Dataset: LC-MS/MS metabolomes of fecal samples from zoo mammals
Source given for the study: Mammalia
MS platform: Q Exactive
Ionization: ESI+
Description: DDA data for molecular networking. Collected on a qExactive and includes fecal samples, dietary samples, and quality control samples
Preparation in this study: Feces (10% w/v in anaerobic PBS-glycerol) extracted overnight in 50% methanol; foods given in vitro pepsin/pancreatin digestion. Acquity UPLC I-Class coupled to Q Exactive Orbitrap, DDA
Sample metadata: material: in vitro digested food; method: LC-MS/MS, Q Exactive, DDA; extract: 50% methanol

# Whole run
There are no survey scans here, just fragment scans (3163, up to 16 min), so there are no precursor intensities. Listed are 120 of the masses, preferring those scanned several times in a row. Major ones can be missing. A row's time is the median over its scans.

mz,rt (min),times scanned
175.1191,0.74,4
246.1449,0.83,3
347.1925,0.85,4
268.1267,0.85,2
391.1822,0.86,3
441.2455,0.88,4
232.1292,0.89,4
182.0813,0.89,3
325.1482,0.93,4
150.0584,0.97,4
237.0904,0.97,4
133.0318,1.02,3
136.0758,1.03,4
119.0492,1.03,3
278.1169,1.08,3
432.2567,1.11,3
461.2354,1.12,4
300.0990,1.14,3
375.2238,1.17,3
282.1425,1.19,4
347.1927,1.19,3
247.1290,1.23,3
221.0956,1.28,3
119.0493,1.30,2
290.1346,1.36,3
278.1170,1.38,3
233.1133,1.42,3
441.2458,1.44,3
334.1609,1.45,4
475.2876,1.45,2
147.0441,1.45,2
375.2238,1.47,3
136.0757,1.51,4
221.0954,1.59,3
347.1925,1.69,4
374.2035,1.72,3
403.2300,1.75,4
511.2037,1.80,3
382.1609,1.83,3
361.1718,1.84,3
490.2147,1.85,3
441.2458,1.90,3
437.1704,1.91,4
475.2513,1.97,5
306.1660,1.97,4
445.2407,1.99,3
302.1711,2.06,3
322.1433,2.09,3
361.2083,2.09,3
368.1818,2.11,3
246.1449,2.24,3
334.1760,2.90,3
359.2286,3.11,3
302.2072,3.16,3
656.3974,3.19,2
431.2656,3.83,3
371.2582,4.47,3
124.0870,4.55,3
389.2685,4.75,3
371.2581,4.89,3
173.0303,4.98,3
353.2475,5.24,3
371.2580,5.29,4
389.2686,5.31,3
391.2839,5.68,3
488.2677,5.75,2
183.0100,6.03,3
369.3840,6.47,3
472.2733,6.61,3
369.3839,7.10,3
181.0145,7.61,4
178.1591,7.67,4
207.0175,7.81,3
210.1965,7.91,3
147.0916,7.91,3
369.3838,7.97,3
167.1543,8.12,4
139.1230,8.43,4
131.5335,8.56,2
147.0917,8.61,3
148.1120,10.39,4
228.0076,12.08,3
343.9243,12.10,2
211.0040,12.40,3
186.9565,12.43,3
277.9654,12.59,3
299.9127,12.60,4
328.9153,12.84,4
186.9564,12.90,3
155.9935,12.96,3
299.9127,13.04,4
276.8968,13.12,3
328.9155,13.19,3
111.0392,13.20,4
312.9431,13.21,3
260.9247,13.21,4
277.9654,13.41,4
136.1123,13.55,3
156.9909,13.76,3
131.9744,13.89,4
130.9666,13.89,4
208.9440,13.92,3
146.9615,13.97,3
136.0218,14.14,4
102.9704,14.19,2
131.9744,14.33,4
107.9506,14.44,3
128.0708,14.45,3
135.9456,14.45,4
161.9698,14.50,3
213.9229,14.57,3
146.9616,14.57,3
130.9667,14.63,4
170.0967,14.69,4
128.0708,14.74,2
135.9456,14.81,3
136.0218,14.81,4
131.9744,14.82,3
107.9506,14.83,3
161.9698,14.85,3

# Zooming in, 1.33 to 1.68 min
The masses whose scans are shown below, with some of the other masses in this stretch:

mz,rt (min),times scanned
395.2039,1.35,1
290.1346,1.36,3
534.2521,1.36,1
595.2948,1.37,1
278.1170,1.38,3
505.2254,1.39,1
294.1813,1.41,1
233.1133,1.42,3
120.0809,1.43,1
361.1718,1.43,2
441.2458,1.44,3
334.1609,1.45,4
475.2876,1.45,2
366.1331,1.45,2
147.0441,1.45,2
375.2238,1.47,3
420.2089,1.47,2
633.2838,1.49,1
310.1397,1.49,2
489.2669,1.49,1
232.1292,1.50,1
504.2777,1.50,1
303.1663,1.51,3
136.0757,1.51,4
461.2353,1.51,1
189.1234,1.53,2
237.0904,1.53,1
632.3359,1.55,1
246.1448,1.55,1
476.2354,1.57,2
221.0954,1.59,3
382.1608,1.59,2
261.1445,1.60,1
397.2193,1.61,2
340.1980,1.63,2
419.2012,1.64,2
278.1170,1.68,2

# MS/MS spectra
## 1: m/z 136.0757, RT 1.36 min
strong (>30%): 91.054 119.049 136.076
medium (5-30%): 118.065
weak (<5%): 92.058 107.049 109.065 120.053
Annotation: The ion is C8H10NO+. Possibly formed in the source. Estimated probability 1.00.
Fragment ions: m/z 91.054 C7H7+ (loss of CH3NO); m/z 118.065 C8H8N+ (loss of H2O); m/z 119.049 C8H7O+ (loss of NH3); m/z 136.076 C8H10NO+ precursor

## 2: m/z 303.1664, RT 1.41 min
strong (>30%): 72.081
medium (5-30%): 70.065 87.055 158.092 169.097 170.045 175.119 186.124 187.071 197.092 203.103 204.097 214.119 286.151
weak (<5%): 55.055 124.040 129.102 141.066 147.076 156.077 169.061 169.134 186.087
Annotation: Ion C12H23N4O5+, likely [M+H]+ of C12H22N4O5; structure open. Estimated probability 0.98.
Fragment ions: m/z 70.065 C4H8N+; m/z 72.081 C4H10N+; m/z 87.055 C3H7N2O+; m/z 124.040 C6H6NO2+; m/z 147.076 C5H11N2O3+; m/z 156.077 C6H10N3O2+; m/z 158.092 C6H12N3O2+; m/z 169.097 C8H13N2O2+; m/z 169.134 C9H17N2O+; m/z 170.045 C7H8NO4+; m/z 175.119 C6H15N4O2+; m/z 186.087 C7H12N3O3+; m/z 186.124 C8H16N3O2+; m/z 187.071 C7H11N2O4+; m/z 197.092 C9H13N2O3+; m/z 203.103 C8H15N2O4+; m/z 204.097 C7H14N3O4+ (loss of C5H9NO); m/z 214.119 C9H16N3O3+ (loss of C3H7NO2)
Possible structures for C12H22N4O5 [M+H]+ (probability): 55% Val-Asn-Ala, CC(NC(=O)C(CC(N)=O)NC(=O)C(N)C(C)C)C(=O)O; 45% other

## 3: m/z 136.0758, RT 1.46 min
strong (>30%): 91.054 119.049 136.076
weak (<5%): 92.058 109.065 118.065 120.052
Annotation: The ion is C8H10NO+. Possibly formed in the source. Estimated probability 1.00.
Fragment ions: m/z 91.054 C7H7+ (loss of CH3NO); m/z 118.065 C8H8N+ (loss of H2O); m/z 119.049 C8H7O+ (loss of NH3); m/z 136.076 C8H10NO+ precursor

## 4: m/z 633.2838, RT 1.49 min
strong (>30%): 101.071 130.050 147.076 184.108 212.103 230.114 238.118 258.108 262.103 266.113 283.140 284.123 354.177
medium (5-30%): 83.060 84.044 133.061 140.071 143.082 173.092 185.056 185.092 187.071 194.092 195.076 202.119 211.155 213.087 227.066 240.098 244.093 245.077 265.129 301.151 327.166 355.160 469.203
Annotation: Tentative composition C24H41N8O12+. Estimated probability 0.55.
Fragment ions: m/z 83.060 C4H7N2+; m/z 84.044 C4H6NO+; m/z 101.071 C4H9N2O+; m/z 130.050 C5H8NO3+; m/z 133.061 C4H9N2O3+; m/z 140.071 C7H10NO2+; m/z 143.082 C6H11N2O2+; m/z 147.076 C5H11N2O3+; m/z 173.092 C7H13N2O3+; m/z 184.108 C8H14N3O2+; m/z 185.092 C8H13N2O3+; m/z 187.071 C7H11N2O4+; m/z 194.092 C9H12N3O2+; m/z 195.076 C9H11N2O3+; m/z 202.119 C8H16N3O3+; m/z 211.155 C10H19N4O+; m/z 212.103 C9H14N3O3+; m/z 227.066 C9H11N2O5+; m/z 230.114 C9H16N3O4+; m/z 238.118 C11H16N3O3+; m/z 240.098 C10H14N3O4+; m/z 244.093 C9H14N3O5+; m/z 245.077 C9H13N2O6+; m/z 258.108 C10H16N3O5+; m/z 262.103 C9H16N3O6+; m/z 265.129 C12H17N4O3+; m/z 266.113 C12H16N3O4+; m/z 283.140 C12H19N4O4+; m/z 284.123 C10H16N6O4+•; m/z 301.151 C12H21N4O5+; m/z 354.177 C15H24N5O5+; m/z 355.160 C14H27O10+; m/z 469.203 C18H33N2O12+

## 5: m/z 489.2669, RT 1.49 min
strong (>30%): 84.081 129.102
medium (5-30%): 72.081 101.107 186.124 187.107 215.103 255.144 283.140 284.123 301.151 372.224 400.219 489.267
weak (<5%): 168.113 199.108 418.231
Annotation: Tentative composition C20H37N6O8+. Estimated probability 0.61.
Fragment ions: m/z 72.081 C4H10N+; m/z 84.081 C5H10N+; m/z 101.107 C5H13N2+; m/z 129.102 C6H13N2O+; m/z 168.113 C8H14N3O+; m/z 186.124 C8H16N3O2+; m/z 187.107 C8H15N2O3+; m/z 199.108 C9H15N2O3+; m/z 215.103 C9H15N2O4+; m/z 283.140 C12H19N4O4+; m/z 301.151 C12H21N4O5+; m/z 372.224 C16H30N5O5+; m/z 400.219 C17H30N5O6+ (loss of C3H7NO2); m/z 489.267 C20H37N6O8+ precursor

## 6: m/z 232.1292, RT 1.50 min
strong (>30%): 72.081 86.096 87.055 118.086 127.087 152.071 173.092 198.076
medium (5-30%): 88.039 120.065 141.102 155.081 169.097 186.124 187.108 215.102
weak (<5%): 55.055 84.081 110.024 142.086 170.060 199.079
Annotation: Ion C9H18N3O4+, likely [M+H]+ of C9H17N3O4; structure open. Estimated probability 0.99. Likely class: Carboxylic acids and derivatives.
Fragment ions: m/z 72.081 C4H10N+; m/z 84.081 C5H10N+; m/z 86.096 C5H12N+; m/z 87.055 C3H7N2O+; m/z 88.039 C3H6NO2+; m/z 118.086 C5H12NO2+; m/z 120.065 C4H10NO3+; m/z 127.087 C6H11N2O+; m/z 141.102 C7H13N2O+ (loss of C2H5NO3); m/z 152.071 C8H10NO2+; m/z 155.081 C7H11N2O2+ (loss of C2H7NO2); m/z 169.097 C8H13N2O2+ (loss of CH5NO2); m/z 173.092 C7H13N2O3+ (loss of C2H5NO); m/z 186.124 C8H16N3O2+ (loss of CH2O2); m/z 187.108 C8H15N2O3+ (loss of CH3NO); m/z 215.102 C9H15N2O4+ (loss of NH3)
Possible structures for C9H17N3O4 [M+H]+ (probability): 32% Asn-Val, CC(C)C(NC(=O)C(N)CC(N)=O)C(=O)O; 68% other

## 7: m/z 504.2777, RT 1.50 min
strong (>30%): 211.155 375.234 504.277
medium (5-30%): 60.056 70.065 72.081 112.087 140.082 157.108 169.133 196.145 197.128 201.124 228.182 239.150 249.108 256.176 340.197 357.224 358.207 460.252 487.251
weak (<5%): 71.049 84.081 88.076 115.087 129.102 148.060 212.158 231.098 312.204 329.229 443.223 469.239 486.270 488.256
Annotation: The ion is C20H38N7O8+. Estimated probability 1.00.
Fragment ions: m/z 70.065 C4H8N+; m/z 71.049 C4H7O+; m/z 72.081 C4H10N+; m/z 84.081 C5H10N+; m/z 88.076 C4H10NO+; m/z 112.087 C5H10N3+; m/z 115.087 C5H11N2O+; m/z 129.102 C6H13N2O+; m/z 140.082 C6H10N3O+; m/z 148.060 C5H10NO4+; m/z 157.108 C6H13N4O+; m/z 169.133 C9H17N2O+; m/z 196.145 C10H18N3O+; m/z 197.128 C10H17N2O2+; m/z 201.124 C9H17N2O3+; m/z 211.155 C10H19N4O+; m/z 228.182 C10H22N5O+; m/z 231.098 C9H15N2O5+; m/z 249.108 C9H17N2O6+; m/z 256.176 C11H22N5O2+; m/z 312.204 C14H26N5O3+; m/z 329.229 C14H29N6O3+; m/z 340.197 C14H30NO8+; m/z 357.224 C15H29N6O4+; m/z 358.207 C15H28N5O5+; m/z 375.234 C15H31N6O5+; m/z 460.252 C18H34N7O7+ (loss of C2H4O); m/z 469.239 C20H33N6O7+ (loss of H2O + NH3); m/z 487.251 C20H35N6O8+ (loss of NH3); m/z 504.277 C20H38N7O8+ precursor

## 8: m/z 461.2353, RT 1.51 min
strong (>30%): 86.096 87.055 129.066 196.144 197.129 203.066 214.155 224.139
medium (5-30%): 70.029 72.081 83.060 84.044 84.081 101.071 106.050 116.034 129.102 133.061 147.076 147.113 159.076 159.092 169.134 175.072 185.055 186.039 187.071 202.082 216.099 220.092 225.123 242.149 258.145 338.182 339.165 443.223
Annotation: Ion C18H33N6O8+, likely [M+H]+ of C18H32N6O8; structure open. Estimated probability 1.00. Likely class: Polypeptides.
Fragment ions: m/z 70.029 C3H4NO+; m/z 72.081 C4H10N+; m/z 83.060 C4H7N2+; m/z 84.044 C4H6NO+; m/z 84.081 C5H10N+; m/z 86.096 C5H12N+; m/z 87.055 C3H7N2O+; m/z 101.071 C4H9N2O+; m/z 106.050 C3H8NO3+; m/z 116.034 C4H6NO3+; m/z 129.066 C5H9N2O2+; m/z 129.102 C6H13N2O+; m/z 133.061 C4H9N2O3+; m/z 147.076 C5H11N2O3+; m/z 147.113 C6H15N2O2+; m/z 159.076 C6H11N2O3+; m/z 159.092 C10H11N2+; m/z 169.134 C9H17N2O+; m/z 175.072 C6H11N2O4+; m/z 185.055 C7H9N2O4+; m/z 186.039 C7H8NO5+; m/z 187.071 C7H11N2O4+; m/z 196.144 C10H18N3O+; m/z 197.129 C10H17N2O2+; m/z 202.082 C7H12N3O4+; m/z 203.066 C7H11N2O5+; m/z 214.155 C10H20N3O2+; m/z 220.092 C7H14N3O5+; m/z 224.139 C11H18N3O2+; m/z 225.123 C11H17N2O3+; m/z 242.149 C11H20N3O3+; m/z 258.145 C11H20N3O4+; m/z 338.182 C15H24N5O4+; m/z 339.165 C15H23N4O5+

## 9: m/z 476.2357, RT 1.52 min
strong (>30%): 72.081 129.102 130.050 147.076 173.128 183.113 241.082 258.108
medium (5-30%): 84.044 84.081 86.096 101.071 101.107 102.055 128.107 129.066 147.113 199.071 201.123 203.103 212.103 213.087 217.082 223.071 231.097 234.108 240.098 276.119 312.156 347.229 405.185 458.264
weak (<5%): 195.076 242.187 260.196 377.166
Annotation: Ion C19H34N5O9+, likely [M+H]+ of C19H33N5O9; structure open. Estimated probability 0.97.
Fragment ions: m/z 72.081 C4H10N+; m/z 84.044 C4H6NO+; m/z 84.081 C5H10N+; m/z 86.096 C5H12N+; m/z 101.071 C4H9N2O+; m/z 101.107 C5H13N2+; m/z 102.055 C4H8NO2+; m/z 128.107 C7H14NO+; m/z 129.066 C5H9N2O2+; m/z 129.102 C6H13N2O+; m/z 130.050 C5H8NO3+; m/z 147.076 C5H11N2O3+; m/z 147.113 C6H15N2O2+; m/z 173.128 C8H17N2O2+; m/z 183.113 C9H15N2O2+; m/z 195.076 C9H11N2O3+; m/z 199.071 C8H11N2O4+; m/z 201.123 C9H17N2O3+; m/z 203.103 C8H15N2O4+; m/z 212.103 C9H14N3O3+; m/z 213.087 C9H13N2O4+; m/z 217.082 C8H13N2O5+; m/z 223.071 C10H11N2O4+; m/z 231.097 C9H15N2O5+; m/z 234.108 C8H16N3O5+; m/z 240.098 C10H14N3O4+; m/z 241.082 C10H13N2O5+; m/z 242.187 C12H24N3O2+; m/z 258.108 C10H16N3O5+; m/z 276.119 C10H18N3O6+; m/z 312.156 C14H22N3O5+; m/z 347.229 C15H31N4O5+; m/z 377.166 C14H25N4O8+ (loss of C5H9NO); m/z 405.185 C15H27N5O8+•

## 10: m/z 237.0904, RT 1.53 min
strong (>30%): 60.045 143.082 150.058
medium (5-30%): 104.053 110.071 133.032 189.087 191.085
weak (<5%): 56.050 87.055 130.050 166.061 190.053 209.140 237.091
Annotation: Tentatively Serylmethionine, CSCCC(NC(=O)C(N)CO)C(=O)O or a related isomer (C8H16N2O4S, [M+H]+). Estimated probability 0.62. Likely class: Carboxylic acids and derivatives.
Fragment ions: m/z 60.045 C2H6NO+; m/z 104.053 C4H10NS+; m/z 133.032 C5H9O2S+; m/z 143.082 C6H11N2O2+ (loss of C2H6O2S); m/z 150.058 C5H12NO2S+ (loss of C3H5NO2); m/z 189.087 C7H13N2O4+ (loss of CH4S); m/z 190.053 C7H12NO3S+ (loss of CH5NO); m/z 191.085 C7H15N2O2S+ (loss of CH2O2); m/z 237.091 C8H17N2O4S+ precursor

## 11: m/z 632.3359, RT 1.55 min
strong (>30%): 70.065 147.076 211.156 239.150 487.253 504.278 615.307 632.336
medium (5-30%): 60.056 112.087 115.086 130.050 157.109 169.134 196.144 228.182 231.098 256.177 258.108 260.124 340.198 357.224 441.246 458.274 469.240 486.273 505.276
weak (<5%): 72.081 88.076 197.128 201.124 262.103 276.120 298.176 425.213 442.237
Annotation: By mass alone: 169.134 C9H17N2O+, 157.109 C6H13N4O+, 147.076 C5H11N2O3+, 130.050 C5H8NO3+, 115.086 C5H11N2O+, 112.087 C5H10N3+, 70.065 C4H8N+. Possible markers: 70.065 (proline immonium). Formula: undetermined. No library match.

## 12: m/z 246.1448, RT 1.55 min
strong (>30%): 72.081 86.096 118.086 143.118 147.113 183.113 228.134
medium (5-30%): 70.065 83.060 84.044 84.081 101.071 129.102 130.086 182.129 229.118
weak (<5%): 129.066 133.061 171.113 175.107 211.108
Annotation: The ion is C10H20N3O4+. Estimated probability 1.00. Likely class: Carboxylic acids and derivatives.
Fragment ions: m/z 70.065 C4H8N+; m/z 72.081 C4H10N+; m/z 83.060 C4H7N2+; m/z 84.044 C4H6NO+; m/z 84.081 C5H10N+; m/z 86.096 C5H12N+; m/z 101.071 C4H9N2O+; m/z 118.086 C5H12NO2+; m/z 129.102 C6H13N2O+; m/z 130.086 C6H12NO2+; m/z 133.061 C4H9N2O3+; m/z 143.118 C7H15N2O+; m/z 147.113 C6H15N2O2+ (loss of C4H5NO2); m/z 171.113 C8H15N2O2+ (loss of C2H5NO2); m/z 182.129 C9H16N3O+ (loss of CH2O2 + H2O); m/z 183.113 C9H15N2O2+ (loss of CH5NO2); m/z 228.134 C10H18N3O3+ (loss of H2O); m/z 229.118 C10H17N2O4+ (loss of NH3)

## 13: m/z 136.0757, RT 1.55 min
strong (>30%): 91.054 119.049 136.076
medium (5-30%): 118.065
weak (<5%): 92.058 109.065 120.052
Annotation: The ion is C8H10NO+. Possibly formed in the source. Estimated probability 1.00.
Fragment ions: m/z 91.054 C7H7+ (loss of CH3NO); m/z 118.065 C8H8N+ (loss of H2O); m/z 119.049 C8H7O+ (loss of NH3); m/z 136.076 C8H10NO+ precursor

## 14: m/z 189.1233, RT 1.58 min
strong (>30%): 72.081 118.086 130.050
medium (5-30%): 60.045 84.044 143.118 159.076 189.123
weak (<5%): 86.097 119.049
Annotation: The ion is C8H17N2O3+. Estimated probability 1.00.
Fragment ions: m/z 60.045 C2H6NO+; m/z 72.081 C4H10N+; m/z 84.044 C4H6NO+; m/z 86.097 C5H12N+; m/z 118.086 C5H12NO2+ (loss of C3H5NO); m/z 130.050 C5H8NO3+ (loss of C3H9N); m/z 143.118 C7H15N2O+ (loss of CH2O2); m/z 159.076 C6H11N2O3+ (loss of C2H6); m/z 189.123 C8H17N2O3+ precursor

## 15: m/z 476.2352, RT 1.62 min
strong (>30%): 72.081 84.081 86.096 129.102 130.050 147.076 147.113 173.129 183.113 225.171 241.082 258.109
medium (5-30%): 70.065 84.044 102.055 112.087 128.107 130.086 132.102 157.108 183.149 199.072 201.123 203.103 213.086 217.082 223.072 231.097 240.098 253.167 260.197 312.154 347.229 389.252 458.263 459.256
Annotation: Ion C19H34N5O9+, likely [M+H]+ of C19H33N5O9; structure open. Estimated probability 0.95.
Fragment ions: m/z 70.065 C4H8N+; m/z 72.081 C4H10N+; m/z 84.044 C4H6NO+; m/z 84.081 C5H10N+; m/z 86.096 C5H12N+; m/z 102.055 C4H8NO2+; m/z 112.087 C5H10N3+; m/z 128.107 C7H14NO+; m/z 129.102 C6H13N2O+; m/z 130.050 C5H8NO3+; m/z 130.086 C6H12NO2+; m/z 132.102 C6H14NO2+; m/z 147.076 C5H11N2O3+; m/z 147.113 C6H15N2O2+; m/z 157.108 C6H13N4O+; m/z 173.129 C8H17N2O2+; m/z 183.113 C9H15N2O2+; m/z 183.149 C10H19N2O+; m/z 199.072 C8H11N2O4+; m/z 201.123 C9H17N2O3+; m/z 203.103 C8H15N2O4+; m/z 213.086 C9H13N2O4+; m/z 217.082 C8H13N2O5+; m/z 223.072 C10H11N2O4+; m/z 225.171 C11H21N4O+; m/z 231.097 C9H15N2O5+; m/z 240.098 C10H14N3O4+; m/z 241.082 C10H13N2O5+; m/z 253.167 C14H23NO3+•; m/z 258.109 C10H16N3O5+; m/z 260.197 C12H26N3O3+; m/z 347.229 C15H31N4O5+

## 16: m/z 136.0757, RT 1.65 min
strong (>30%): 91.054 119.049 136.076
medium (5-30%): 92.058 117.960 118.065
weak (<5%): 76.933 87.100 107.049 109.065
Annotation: The ion is C8H10NO+. Possibly formed in the source. Estimated probability 1.00.
Fragment ions: m/z 91.054 C7H7+ (loss of CH3NO); m/z 109.065 C7H9O+ (loss of HCN); m/z 118.065 C8H8N+ (loss of H2O); m/z 119.049 C8H7O+ (loss of NH3); m/z 136.076 C8H10NO+ precursor

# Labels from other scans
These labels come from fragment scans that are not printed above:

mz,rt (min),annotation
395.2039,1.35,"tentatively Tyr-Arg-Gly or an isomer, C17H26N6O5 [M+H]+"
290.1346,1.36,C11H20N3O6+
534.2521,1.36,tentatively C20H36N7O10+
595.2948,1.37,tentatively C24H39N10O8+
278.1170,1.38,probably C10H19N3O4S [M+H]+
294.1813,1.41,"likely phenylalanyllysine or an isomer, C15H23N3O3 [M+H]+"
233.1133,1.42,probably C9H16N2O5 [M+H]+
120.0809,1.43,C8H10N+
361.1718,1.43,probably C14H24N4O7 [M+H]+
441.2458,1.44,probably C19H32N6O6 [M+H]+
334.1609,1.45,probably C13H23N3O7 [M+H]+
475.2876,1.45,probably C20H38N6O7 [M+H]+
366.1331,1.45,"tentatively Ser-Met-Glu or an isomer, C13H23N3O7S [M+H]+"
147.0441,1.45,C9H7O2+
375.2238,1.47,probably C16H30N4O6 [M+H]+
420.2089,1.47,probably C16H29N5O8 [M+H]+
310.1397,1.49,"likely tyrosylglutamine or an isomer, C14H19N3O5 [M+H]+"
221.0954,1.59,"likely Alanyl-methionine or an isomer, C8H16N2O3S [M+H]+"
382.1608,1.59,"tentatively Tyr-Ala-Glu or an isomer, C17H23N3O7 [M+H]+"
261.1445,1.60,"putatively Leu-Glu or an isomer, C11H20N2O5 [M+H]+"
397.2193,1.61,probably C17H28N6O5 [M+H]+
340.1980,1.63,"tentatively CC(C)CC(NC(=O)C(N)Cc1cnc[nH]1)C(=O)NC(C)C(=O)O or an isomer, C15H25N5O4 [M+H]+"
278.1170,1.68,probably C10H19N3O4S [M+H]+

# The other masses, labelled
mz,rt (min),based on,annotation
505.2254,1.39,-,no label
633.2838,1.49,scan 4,tentatively C24H41N8O12+
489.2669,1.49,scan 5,tentatively C20H37N6O8+
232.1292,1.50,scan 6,probably C9H17N3O4 [M+H]+
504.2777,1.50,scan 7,C20H38N7O8+
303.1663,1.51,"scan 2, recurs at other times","probably C12H22N4O5 [M+H]+ (perhaps background, or a peak's tail)"
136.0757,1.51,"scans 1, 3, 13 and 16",C8H10NO+
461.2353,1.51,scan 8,probably C18H32N6O8 [M+H]+
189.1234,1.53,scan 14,C8H17N2O3+
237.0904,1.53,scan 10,"tentatively Serylmethionine or an isomer, C8H16N2O4S [M+H]+"
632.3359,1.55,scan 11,no label
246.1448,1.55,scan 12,C10H20N3O4+
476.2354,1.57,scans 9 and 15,probably C19H33N5O9 [M+H]+
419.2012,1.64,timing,probably [M+Na]+ of the molecule that gives 397.2193 (C17H28N6O5)

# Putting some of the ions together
- At 1.61 min, 2 masses probably come from one molecule, C17H28N6O5: 397.2193 [M+H]+ and 419.2012 [M+Na]+.